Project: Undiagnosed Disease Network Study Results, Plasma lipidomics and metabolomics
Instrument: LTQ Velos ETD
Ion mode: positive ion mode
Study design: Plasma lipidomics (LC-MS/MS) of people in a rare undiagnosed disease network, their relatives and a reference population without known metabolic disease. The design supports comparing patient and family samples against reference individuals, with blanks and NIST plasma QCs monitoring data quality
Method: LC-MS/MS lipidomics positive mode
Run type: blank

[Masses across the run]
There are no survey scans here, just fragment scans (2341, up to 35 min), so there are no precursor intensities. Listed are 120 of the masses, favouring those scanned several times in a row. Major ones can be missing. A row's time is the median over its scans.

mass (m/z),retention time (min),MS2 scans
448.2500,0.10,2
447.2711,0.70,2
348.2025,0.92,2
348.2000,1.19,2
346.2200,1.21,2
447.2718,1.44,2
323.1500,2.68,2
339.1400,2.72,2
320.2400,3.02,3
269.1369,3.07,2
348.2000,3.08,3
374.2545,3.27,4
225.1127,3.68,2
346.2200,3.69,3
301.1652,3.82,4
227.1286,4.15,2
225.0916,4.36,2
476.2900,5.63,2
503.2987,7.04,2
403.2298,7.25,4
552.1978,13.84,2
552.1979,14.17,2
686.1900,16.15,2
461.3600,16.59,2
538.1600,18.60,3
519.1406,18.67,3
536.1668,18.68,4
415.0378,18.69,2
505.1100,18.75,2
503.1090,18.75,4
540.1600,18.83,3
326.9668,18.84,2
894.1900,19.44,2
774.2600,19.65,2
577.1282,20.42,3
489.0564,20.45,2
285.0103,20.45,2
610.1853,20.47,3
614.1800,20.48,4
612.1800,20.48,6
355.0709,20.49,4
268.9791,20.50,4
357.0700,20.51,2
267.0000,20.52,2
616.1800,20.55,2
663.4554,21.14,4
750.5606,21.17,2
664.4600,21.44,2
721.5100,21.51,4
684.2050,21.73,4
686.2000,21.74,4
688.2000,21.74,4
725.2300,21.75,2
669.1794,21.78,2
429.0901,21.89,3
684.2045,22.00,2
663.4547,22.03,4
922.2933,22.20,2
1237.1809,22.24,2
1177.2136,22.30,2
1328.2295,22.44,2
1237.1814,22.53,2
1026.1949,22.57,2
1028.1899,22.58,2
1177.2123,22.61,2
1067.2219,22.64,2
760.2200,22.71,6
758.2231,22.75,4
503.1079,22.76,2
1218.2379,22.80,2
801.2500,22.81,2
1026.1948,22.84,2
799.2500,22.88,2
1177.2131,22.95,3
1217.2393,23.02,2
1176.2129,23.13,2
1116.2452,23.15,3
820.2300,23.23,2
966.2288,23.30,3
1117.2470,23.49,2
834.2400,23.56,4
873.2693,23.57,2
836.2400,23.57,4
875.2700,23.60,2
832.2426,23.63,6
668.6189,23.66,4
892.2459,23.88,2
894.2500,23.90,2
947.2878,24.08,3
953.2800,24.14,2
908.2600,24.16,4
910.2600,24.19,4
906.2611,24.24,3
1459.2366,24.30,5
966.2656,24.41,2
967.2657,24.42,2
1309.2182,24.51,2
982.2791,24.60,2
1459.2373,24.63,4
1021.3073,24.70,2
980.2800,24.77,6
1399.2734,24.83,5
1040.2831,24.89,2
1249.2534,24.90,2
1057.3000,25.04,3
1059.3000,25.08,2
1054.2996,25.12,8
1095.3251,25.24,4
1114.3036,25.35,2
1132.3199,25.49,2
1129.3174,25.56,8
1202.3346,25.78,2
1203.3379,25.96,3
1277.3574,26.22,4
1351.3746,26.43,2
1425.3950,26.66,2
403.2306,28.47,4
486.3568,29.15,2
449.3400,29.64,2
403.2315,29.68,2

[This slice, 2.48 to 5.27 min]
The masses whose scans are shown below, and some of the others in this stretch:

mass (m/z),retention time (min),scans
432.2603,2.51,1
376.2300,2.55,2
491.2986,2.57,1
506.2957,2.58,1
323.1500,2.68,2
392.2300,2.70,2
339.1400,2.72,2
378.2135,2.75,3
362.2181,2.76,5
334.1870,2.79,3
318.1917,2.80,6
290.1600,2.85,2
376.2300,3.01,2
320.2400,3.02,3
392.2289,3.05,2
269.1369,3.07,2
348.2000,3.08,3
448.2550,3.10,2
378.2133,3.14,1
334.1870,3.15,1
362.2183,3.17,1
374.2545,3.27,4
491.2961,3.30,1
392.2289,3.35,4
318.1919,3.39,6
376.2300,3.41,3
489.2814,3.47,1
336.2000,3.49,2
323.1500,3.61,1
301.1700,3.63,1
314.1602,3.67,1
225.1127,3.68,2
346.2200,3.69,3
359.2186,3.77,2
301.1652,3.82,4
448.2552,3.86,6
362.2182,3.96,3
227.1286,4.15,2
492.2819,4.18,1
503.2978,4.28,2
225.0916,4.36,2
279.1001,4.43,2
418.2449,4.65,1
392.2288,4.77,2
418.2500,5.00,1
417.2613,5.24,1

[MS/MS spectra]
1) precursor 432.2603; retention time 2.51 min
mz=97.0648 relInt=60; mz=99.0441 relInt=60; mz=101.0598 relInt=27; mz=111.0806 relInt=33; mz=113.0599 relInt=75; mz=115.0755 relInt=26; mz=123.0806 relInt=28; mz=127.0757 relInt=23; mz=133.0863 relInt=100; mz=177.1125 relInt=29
Formula candidates: C21H38NO8+, score 0.47. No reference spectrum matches.

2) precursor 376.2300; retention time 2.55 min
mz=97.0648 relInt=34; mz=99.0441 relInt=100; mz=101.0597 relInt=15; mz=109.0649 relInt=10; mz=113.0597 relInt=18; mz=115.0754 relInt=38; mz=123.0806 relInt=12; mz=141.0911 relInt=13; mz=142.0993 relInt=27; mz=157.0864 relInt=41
Formula candidates: C16H35NNaO7+, score 0.73. Top candidate: [M+Na]+ of C16H35NO7. Under C16H35NNaO7+: peaks explained: 157.0864 C8H13O3+, 141.0911 C8H13O2+, 123.0806 C8H11O+, 115.0754 C6H11O2+, 113.0597 C6H9O2+, 109.0649 C7H9O+, 101.0597 C5H9O2+, 99.0441 C5H7O2+, 97.0648 C6H9O+. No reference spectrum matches.

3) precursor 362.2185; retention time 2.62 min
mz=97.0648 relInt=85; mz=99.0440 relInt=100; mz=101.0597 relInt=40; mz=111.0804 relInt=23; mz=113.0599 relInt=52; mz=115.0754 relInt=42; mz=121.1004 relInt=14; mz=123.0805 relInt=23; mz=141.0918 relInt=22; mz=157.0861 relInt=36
C17H32NO7+; most likely C17H28O7 as [M+NH4]+. No structure assigned.
Peak assignments: m/z 97.0648 C6H9O+; m/z 99.0440 C5H7O2+; m/z 101.0597 C5H9O2+; m/z 111.0804 C7H11O+; m/z 113.0599 C6H9O2+; m/z 115.0754 C6H11O2+; m/z 121.1004 C9H13+; m/z 123.0805 C8H11O+; m/z 141.0918 C8H13O2+; m/z 157.0861 C8H13O3+

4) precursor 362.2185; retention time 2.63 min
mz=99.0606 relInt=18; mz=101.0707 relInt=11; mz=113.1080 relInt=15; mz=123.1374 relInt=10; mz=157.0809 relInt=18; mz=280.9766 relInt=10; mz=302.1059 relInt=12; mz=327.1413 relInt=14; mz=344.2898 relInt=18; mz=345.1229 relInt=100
Ion formula C17H32NO7+; adduct and structure open. A better scan would help confirm this. Much of the strong signal is not assigned to this ion.

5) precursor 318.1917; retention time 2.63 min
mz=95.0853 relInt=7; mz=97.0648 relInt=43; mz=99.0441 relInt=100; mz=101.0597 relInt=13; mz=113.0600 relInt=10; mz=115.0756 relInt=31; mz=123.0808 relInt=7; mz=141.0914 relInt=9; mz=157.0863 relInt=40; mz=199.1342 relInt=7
C15H28NO6+; most likely C15H24O6 as [M+NH4]+. No structure assigned.
Ranked candidates for C15H24O6 [M+NH4]+: CC=COC1C(C2COC(C)(C)O2)OC2OC(C)(C)OC21: 0.11; not listed: 0.89
Peak assignments: m/z 95.0853 C7H11+; m/z 97.0648 C6H9O+; m/z 99.0441 C5H7O2+; m/z 101.0597 C5H9O2+; m/z 113.0600 C6H9O2+; m/z 115.0756 C6H11O2+; m/z 123.0808 C8H11O+; m/z 141.0914 C8H13O2+; m/z 157.0863 C8H13O3+; m/z 199.1342 C11H19O3+

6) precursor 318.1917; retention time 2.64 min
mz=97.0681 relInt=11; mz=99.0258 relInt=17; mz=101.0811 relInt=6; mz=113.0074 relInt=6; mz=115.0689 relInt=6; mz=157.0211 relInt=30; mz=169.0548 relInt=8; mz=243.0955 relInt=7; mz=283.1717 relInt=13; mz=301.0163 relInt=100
Ion formula C15H28NO6+; adduct and structure open. A better scan would help confirm this. Much of the strong signal is not assigned to this ion.

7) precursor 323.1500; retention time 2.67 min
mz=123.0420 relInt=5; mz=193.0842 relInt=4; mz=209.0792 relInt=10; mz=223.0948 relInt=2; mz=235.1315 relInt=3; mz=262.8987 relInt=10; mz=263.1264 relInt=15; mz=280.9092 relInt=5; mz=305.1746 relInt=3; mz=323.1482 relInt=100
Tentative composition C15H24NaO6+. A better scan would help confirm this.
Peak assignments: m/z 123.0420 C5H8NaO2+; m/z 193.0842 C9H14NaO3+; m/z 209.0792 C9H14NaO4+; m/z 223.0948 C10H16NaO4+; m/z 263.1264 C13H20NaO4+ loss of C2H4O2; m/z 323.1482 C15H24NaO6+ (precursor)

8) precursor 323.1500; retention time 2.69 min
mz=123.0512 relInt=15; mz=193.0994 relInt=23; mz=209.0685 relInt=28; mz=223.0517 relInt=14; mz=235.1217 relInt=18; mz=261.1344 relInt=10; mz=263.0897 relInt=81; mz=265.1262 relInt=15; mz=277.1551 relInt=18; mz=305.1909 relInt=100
Tentative composition C15H24NaO6+. A better scan would help confirm this. Much of the strong signal is not assigned to this ion.

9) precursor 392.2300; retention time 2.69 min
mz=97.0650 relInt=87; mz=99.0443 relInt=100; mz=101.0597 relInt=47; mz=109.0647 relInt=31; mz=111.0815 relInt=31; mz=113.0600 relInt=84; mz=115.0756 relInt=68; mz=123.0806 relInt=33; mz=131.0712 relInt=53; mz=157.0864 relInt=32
Tentative composition C18H34NO8+.
Peak assignments: m/z 97.0650 C6H9O+; m/z 99.0443 C5H7O2+; m/z 101.0597 C5H9O2+; m/z 109.0647 C7H9O+; m/z 111.0815 C7H11O+; m/z 113.0600 C6H9O2+; m/z 115.0756 C6H11O2+; m/z 123.0806 C8H11O+; m/z 131.0712 C6H11O3+; m/z 157.0864 C8H13O3+

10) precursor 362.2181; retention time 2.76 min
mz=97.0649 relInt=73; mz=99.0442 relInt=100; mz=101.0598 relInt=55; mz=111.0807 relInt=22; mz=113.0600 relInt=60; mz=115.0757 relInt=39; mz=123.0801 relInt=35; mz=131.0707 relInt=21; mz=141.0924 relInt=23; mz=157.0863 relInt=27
C17H32NO7+; most likely C17H28O7 as [M+NH4]+. No structure assigned.
Peak assignments: m/z 97.0649 C6H9O+; m/z 99.0442 C5H7O2+; m/z 101.0598 C5H9O2+; m/z 111.0807 C7H11O+; m/z 113.0600 C6H9O2+; m/z 115.0757 C6H11O2+; m/z 123.0801 C8H11O+; m/z 131.0707 C6H11O3+; m/z 141.0924 C8H13O2+; m/z 157.0863 C8H13O3+

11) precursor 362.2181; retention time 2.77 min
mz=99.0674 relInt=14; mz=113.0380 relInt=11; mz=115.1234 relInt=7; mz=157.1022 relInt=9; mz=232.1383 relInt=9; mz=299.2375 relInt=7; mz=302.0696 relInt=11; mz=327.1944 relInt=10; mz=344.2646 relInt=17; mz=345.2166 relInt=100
Ion formula C17H32NO7+; adduct and structure open. A better scan would help confirm this.
Peak assignments: m/z 113.0380 C9H5+; m/z 157.1022 C12H13+

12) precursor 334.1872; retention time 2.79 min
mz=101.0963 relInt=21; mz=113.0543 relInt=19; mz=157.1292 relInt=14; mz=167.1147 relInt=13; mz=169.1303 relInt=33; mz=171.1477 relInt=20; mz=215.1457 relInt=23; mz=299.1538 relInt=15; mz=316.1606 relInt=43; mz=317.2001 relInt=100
Tentative composition C15H28NO7+. A better scan would help confirm this. Much of the strong signal is not assigned to this ion.

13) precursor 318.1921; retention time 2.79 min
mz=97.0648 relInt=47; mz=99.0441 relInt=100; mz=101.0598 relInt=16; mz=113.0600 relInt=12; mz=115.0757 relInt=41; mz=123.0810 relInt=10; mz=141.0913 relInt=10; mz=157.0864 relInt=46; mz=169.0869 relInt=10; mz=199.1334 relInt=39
C15H28NO6+; most likely C15H24O6 as [M+NH4]+. No structure assigned.
Ranked candidates for C15H24O6 [M+NH4]+: CC=COC1C(C2COC(C)(C)O2)OC2OC(C)(C)OC21: 0.11; not listed: 0.89
Peak assignments: m/z 97.0648 C6H9O+; m/z 99.0441 C5H7O2+; m/z 101.0598 C5H9O2+; m/z 113.0600 C6H9O2+; m/z 115.0757 C6H11O2+; m/z 123.0810 C8H11O+; m/z 141.0913 C8H13O2+; m/z 157.0864 C8H13O3+; m/z 169.0869 C9H13O3+; m/z 199.1334 C11H19O3+

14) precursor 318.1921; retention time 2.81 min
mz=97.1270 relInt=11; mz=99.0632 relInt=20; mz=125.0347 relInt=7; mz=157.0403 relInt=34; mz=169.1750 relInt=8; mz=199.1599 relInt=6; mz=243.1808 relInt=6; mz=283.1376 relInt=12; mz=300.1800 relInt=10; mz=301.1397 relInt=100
Ion formula C15H28NO6+; adduct and structure open. A better scan would help confirm this. Much of the strong signal is not assigned to this ion.

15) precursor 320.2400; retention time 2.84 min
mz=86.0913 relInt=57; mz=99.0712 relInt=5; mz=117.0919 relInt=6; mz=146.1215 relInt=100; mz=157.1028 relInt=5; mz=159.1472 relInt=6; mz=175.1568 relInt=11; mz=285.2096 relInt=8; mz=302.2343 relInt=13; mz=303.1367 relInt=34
Fragments with one fitting formula: 157.1028 C12H13+, 117.0919 C6H13O2+. No confident formula. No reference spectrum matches.

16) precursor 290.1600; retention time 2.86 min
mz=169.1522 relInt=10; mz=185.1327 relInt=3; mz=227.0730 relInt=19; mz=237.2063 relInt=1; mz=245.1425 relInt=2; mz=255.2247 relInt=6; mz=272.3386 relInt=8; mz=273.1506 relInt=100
Ion formula C13H24NO6+; adduct and structure open. A better scan would help confirm this. Much of the strong signal is not assigned to this ion.

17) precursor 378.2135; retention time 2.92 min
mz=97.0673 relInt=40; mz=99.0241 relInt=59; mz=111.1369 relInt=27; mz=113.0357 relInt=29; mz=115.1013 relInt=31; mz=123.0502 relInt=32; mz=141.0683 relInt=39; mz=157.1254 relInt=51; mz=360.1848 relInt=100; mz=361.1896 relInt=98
Tentative composition C17H32NO8+. A better scan would help confirm this. Much of the strong signal is not assigned to this ion.

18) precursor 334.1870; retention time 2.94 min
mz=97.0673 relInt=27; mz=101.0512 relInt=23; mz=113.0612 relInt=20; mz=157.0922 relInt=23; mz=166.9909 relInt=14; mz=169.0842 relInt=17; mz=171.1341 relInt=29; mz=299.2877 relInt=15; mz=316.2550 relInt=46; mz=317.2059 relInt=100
Ion formula C15H28NO7+; adduct and structure open. A better scan would help confirm this. Much of the strong signal is not assigned to this ion.

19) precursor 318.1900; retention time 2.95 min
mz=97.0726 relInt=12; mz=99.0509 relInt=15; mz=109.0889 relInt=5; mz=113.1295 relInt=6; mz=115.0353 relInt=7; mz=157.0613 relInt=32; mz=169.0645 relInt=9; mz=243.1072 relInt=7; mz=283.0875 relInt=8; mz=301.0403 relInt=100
Ion formula C15H28NO6+; adduct and structure open. A better scan would help confirm this. Much of the strong signal is not assigned to this ion.

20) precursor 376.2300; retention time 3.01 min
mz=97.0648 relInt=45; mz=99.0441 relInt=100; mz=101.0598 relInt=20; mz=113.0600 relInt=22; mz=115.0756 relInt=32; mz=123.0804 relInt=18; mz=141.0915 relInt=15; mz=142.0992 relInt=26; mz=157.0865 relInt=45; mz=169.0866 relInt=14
Formula candidates: C16H35NNaO7+, score 0.72. Top candidate: [M+Na]+ of C16H35NO7. Under C16H35NNaO7+: fragments: 169.0866 C9H13O3+, 157.0865 C8H13O3+, 141.0915 C8H13O2+, 123.0804 C8H11O+, 115.0756 C6H11O2+, 113.0600 C6H9O2+, 101.0598 C5H9O2+, 99.0441 C5H7O2+, 97.0648 C6H9O+. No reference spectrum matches.

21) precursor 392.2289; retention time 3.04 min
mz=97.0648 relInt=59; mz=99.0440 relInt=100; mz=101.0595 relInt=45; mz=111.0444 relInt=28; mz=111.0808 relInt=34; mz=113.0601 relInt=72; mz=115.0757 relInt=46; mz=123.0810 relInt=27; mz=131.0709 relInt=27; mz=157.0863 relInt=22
Tentative composition C18H34NO8+.
Peak assignments: m/z 97.0648 C6H9O+; m/z 99.0440 C5H7O2+; m/z 101.0595 C5H9O2+; m/z 111.0444 C6H7O2+; m/z 111.0808 C7H11O+; m/z 113.0601 C6H9O2+; m/z 115.0757 C6H11O2+; m/z 123.0810 C8H11O+; m/z 131.0709 C6H11O3+; m/z 157.0863 C8H13O3+

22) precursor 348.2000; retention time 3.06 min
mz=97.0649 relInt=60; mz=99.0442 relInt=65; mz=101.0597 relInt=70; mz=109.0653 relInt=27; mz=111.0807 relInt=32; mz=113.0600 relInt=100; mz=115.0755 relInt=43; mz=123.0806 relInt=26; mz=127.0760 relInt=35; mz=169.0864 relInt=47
C16H30NO7+; most likely C16H26O7 as [M+NH4]+. No structure assigned.
Peak assignments: m/z 97.0649 C6H9O+; m/z 99.0442 C5H7O2+; m/z 101.0597 C5H9O2+; m/z 109.0653 C7H9O+; m/z 111.0807 C7H11O+; m/z 113.0600 C6H9O2+; m/z 115.0755 C6H11O2+; m/z 123.0806 C8H11O+; m/z 127.0760 C7H11O2+; m/z 169.0864 C9H13O3+

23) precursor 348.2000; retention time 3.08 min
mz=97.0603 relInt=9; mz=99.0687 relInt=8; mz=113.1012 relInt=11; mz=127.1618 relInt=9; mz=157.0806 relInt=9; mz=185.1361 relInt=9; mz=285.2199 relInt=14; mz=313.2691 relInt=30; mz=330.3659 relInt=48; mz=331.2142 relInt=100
Tentative composition C16H30NO7+. A better scan would help confirm this. Much of the strong signal is not assigned to this ion.

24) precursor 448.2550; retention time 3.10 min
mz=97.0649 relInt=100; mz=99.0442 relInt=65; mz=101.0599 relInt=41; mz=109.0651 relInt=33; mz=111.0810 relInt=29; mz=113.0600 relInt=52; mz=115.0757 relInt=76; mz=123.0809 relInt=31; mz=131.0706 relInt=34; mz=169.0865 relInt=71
Tentative composition C21H38NO9+.
Peak assignments: m/z 97.0649 C6H9O+; m/z 99.0442 C5H7O2+; m/z 101.0599 C5H9O2+; m/z 109.0651 C7H9O+; m/z 111.0810 C7H11O+; m/z 113.0600 C6H9O2+; m/z 115.0757 C6H11O2+; m/z 123.0809 C8H11O+; m/z 131.0706 C6H11O3+; m/z 169.0865 C9H13O3+

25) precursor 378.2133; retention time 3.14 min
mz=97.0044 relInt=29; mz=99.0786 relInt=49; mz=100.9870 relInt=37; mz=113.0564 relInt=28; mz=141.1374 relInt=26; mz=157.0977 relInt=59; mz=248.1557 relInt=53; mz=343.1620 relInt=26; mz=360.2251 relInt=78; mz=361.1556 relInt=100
Tentative composition C17H32NO8+. A better scan would help confirm this. Much of the strong signal is not assigned to this ion.

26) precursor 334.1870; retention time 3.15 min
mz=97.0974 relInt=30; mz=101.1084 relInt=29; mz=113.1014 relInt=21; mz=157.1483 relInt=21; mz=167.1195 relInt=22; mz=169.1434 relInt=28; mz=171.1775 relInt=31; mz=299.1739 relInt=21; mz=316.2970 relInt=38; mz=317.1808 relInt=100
Ion formula C15H28NO7+; adduct and structure open. A better scan would help confirm this. Much of the strong signal is not assigned to this ion.

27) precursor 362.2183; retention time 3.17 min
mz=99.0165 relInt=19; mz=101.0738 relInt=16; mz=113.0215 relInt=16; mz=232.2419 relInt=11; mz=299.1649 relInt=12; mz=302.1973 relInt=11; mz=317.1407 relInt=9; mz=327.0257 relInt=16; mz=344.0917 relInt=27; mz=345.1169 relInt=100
Ion formula C17H32NO7+; adduct and structure open. A better scan would help confirm this. Much of the strong signal is not assigned to this ion.

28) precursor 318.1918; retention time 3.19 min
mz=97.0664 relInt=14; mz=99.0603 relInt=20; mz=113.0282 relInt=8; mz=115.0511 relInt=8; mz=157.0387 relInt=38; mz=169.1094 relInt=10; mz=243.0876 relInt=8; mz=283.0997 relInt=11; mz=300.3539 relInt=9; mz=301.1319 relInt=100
Ion formula C15H28NO6+; adduct and structure open. A better scan would help confirm this. Much of the strong signal is not assigned to this ion.

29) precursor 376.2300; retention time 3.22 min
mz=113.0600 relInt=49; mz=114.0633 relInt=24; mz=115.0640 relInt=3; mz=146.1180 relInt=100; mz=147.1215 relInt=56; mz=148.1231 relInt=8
Formula candidates: C22H34NO2S+, score 0.11. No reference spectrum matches.

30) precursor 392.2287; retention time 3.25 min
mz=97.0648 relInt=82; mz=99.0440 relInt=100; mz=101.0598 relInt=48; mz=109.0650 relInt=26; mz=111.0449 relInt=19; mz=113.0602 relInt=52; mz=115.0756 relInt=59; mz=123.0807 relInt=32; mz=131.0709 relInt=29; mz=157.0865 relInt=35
Tentative composition C18H34NO8+.
Peak assignments: m/z 97.0648 C6H9O+; m/z 99.0440 C5H7O2+; m/z 101.0598 C5H9O2+; m/z 109.0650 C7H9O+; m/z 111.0449 C6H7O2+; m/z 113.0602 C6H9O2+; m/z 115.0756 C6H11O2+; m/z 123.0807 C8H11O+; m/z 131.0709 C6H11O3+; m/z 157.0865 C8H13O3+

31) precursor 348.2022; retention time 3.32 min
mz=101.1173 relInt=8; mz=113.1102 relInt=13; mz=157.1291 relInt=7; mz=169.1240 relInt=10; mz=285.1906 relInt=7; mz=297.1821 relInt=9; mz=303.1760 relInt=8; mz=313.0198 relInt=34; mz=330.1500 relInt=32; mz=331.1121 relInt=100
Tentative composition C16H30NO7+. A better scan would help confirm this. Much of the strong signal is not assigned to this ion.

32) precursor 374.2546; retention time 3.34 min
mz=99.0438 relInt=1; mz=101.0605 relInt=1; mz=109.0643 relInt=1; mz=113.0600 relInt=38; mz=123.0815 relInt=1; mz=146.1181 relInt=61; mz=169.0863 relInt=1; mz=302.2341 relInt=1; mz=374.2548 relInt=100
Formula candidates: C19H36NO6+, score 0.83. Under C19H36NO6+: assigned ions: 146.1181 C7H16NO2+, 113.0600 C6H9O2+. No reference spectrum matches.

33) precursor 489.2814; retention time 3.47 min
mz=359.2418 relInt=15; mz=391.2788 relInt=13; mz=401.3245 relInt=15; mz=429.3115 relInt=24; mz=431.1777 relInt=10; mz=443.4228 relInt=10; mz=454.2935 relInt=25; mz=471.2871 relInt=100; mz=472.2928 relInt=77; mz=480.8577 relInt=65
Tentative composition C26H42NaO7+. A better scan would help confirm this. Much of the strong signal is not assigned to this ion.

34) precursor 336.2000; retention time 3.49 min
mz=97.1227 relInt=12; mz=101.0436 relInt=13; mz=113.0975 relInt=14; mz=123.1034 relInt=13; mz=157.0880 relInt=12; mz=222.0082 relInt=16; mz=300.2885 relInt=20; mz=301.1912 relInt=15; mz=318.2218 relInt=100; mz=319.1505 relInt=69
Tentative composition C15H30NO7+. A better scan would help confirm this. Much of the strong signal is not assigned to this ion.

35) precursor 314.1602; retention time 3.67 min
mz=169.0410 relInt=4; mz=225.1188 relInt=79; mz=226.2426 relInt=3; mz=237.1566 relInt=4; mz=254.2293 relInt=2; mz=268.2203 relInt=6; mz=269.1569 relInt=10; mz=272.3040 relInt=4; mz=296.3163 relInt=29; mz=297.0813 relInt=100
Ion formula C15H24NO6+; adduct and structure open. A better scan would help confirm this. Much of the strong signal is not assigned to this ion.

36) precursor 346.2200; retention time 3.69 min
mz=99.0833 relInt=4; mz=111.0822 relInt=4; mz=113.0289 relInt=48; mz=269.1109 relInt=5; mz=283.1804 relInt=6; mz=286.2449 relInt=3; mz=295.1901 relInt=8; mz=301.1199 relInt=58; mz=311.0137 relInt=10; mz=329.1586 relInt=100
Ion formula C17H32NO6+; adduct and structure open. A better scan would help confirm this. Much of the strong signal is not assigned to this ion.

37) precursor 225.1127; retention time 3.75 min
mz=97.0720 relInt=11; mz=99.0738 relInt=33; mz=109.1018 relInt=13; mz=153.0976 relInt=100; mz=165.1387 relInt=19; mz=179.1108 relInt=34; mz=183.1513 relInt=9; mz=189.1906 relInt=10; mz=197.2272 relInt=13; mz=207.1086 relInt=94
Tentative composition C12H17O4+. A better scan would help confirm this. Much of the strong signal is not assigned to this ion.

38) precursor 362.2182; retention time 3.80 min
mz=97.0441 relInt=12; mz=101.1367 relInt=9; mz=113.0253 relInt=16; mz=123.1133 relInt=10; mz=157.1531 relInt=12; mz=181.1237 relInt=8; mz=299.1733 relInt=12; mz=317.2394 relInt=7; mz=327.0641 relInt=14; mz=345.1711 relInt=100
Ion formula C17H32NO7+; adduct and structure open. A better scan would help confirm this. Much of the strong signal is not assigned to this ion.

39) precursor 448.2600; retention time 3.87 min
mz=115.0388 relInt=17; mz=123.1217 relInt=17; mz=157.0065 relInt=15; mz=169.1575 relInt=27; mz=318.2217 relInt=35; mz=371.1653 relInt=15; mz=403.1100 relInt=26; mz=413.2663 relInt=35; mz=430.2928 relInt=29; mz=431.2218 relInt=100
Fragments with one fitting formula: 115.0388 C5H7O3+. No confident formula. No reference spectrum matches.

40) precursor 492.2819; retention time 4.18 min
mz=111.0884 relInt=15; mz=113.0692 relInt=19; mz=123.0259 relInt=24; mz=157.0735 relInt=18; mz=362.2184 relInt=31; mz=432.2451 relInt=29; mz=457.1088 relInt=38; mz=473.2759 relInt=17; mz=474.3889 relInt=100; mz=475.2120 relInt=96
Ion formula C23H42NO10+; adduct and structure open. A better scan would help confirm this.

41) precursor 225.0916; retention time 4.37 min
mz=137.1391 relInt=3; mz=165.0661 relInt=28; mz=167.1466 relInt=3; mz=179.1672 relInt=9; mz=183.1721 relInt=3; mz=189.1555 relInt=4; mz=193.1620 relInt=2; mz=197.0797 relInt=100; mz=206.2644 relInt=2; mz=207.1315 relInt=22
Ion formula C15H13O2+; adduct and structure open. A better scan would help confirm this. Much of the strong signal is not assigned to this ion.

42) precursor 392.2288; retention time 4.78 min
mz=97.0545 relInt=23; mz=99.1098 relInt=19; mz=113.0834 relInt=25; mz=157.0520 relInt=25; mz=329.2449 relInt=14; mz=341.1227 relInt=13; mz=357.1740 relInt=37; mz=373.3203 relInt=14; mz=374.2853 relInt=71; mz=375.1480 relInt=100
Tentative composition C18H34NO8+. A better scan would help confirm this. Much of the strong signal is not assigned to this ion.

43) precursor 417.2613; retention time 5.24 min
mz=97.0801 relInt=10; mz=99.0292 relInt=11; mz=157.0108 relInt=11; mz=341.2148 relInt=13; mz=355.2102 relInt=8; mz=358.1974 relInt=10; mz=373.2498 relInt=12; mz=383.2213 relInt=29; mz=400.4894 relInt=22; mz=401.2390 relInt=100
Tentative composition C18H42O8P+. This ion alone may not settle the call. Much of the strong signal is not assigned to this ion.

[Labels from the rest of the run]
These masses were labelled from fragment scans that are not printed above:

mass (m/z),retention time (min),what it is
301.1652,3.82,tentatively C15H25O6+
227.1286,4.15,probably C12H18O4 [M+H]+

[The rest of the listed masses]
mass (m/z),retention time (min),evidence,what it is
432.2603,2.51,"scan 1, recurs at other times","unlabelled (perhaps background, or a peak's tail)"
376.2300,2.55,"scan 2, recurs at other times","unlabelled (perhaps background, or a peak's tail)"
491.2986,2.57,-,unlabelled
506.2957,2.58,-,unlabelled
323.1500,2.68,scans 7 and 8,tentatively C15H24NaO6+
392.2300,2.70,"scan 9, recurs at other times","tentatively C18H34NO8+ (perhaps background, or a peak's tail)"
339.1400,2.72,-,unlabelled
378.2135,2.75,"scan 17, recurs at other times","tentatively C17H32NO8+ (the spectrum may be mixed) (perhaps background, or a peak's tail)"
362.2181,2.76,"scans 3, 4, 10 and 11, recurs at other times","probably C17H28O7 [M+NH4]+ (perhaps background, or a peak's tail)"
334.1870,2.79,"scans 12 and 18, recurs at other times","tentatively C15H28NO7+ (the spectrum may be mixed) (perhaps background, or a peak's tail)"
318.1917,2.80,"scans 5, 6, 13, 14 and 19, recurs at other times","probably C15H24O6 [M+NH4]+ (perhaps background, or a peak's tail)"
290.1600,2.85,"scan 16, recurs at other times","probably C13H24NO6+ (the spectrum may be mixed) (perhaps background, or a peak's tail)"
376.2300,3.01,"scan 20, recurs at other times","unlabelled (perhaps background, or a peak's tail)"
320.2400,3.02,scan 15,unlabelled
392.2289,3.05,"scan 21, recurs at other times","tentatively C18H34NO8+ (perhaps background, or a peak's tail)"
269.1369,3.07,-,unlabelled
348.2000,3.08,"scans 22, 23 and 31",probably C16H26O7 [M+NH4]+
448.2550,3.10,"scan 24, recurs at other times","tentatively C21H38NO9+ (perhaps background, or a peak's tail)"
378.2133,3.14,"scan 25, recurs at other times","tentatively C17H32NO8+ (the spectrum may be mixed) (perhaps background, or a peak's tail)"
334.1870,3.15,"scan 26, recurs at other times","probably C15H28NO7+ (the spectrum may be mixed) (perhaps background, or a peak's tail)"
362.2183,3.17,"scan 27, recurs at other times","probably C17H32NO7+ (the spectrum may be mixed) (perhaps background, or a peak's tail)"
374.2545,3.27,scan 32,unlabelled
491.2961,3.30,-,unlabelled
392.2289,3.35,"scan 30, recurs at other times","tentatively C18H34NO8+ (perhaps background, or a peak's tail)"
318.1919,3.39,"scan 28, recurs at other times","probably C15H28NO6+ (the spectrum may be mixed) (perhaps background, or a peak's tail)"
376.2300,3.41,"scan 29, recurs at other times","unlabelled (perhaps background, or a peak's tail)"
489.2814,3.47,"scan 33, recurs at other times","tentatively C26H42NaO7+ (the spectrum may be mixed) (perhaps background, or a peak's tail)"
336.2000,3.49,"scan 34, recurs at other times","tentatively C15H30NO7+ (the spectrum may be mixed) (perhaps background, or a peak's tail)"
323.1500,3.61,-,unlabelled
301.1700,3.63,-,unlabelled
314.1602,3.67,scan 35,probably C15H24NO6+ (the spectrum may be mixed)
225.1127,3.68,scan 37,tentatively C12H17O4+ (the spectrum may be mixed)
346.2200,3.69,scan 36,probably C17H32NO6+ (the spectrum may be mixed)
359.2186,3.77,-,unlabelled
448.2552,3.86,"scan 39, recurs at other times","unlabelled (perhaps background, or a peak's tail)"
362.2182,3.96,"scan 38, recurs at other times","probably C17H32NO7+ (the spectrum may be mixed) (perhaps background, or a peak's tail)"
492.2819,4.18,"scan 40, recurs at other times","probably C23H42NO10+ (perhaps background, or a peak's tail)"
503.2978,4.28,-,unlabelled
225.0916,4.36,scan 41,probably C15H13O2+ (the spectrum may be mixed)
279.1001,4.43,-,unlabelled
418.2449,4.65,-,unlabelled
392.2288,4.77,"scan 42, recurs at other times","tentatively C18H34NO8+ (the spectrum may be mixed) (perhaps background, or a peak's tail)"
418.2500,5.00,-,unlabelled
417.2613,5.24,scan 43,tentatively C18H42O8P+ (the spectrum may be mixed)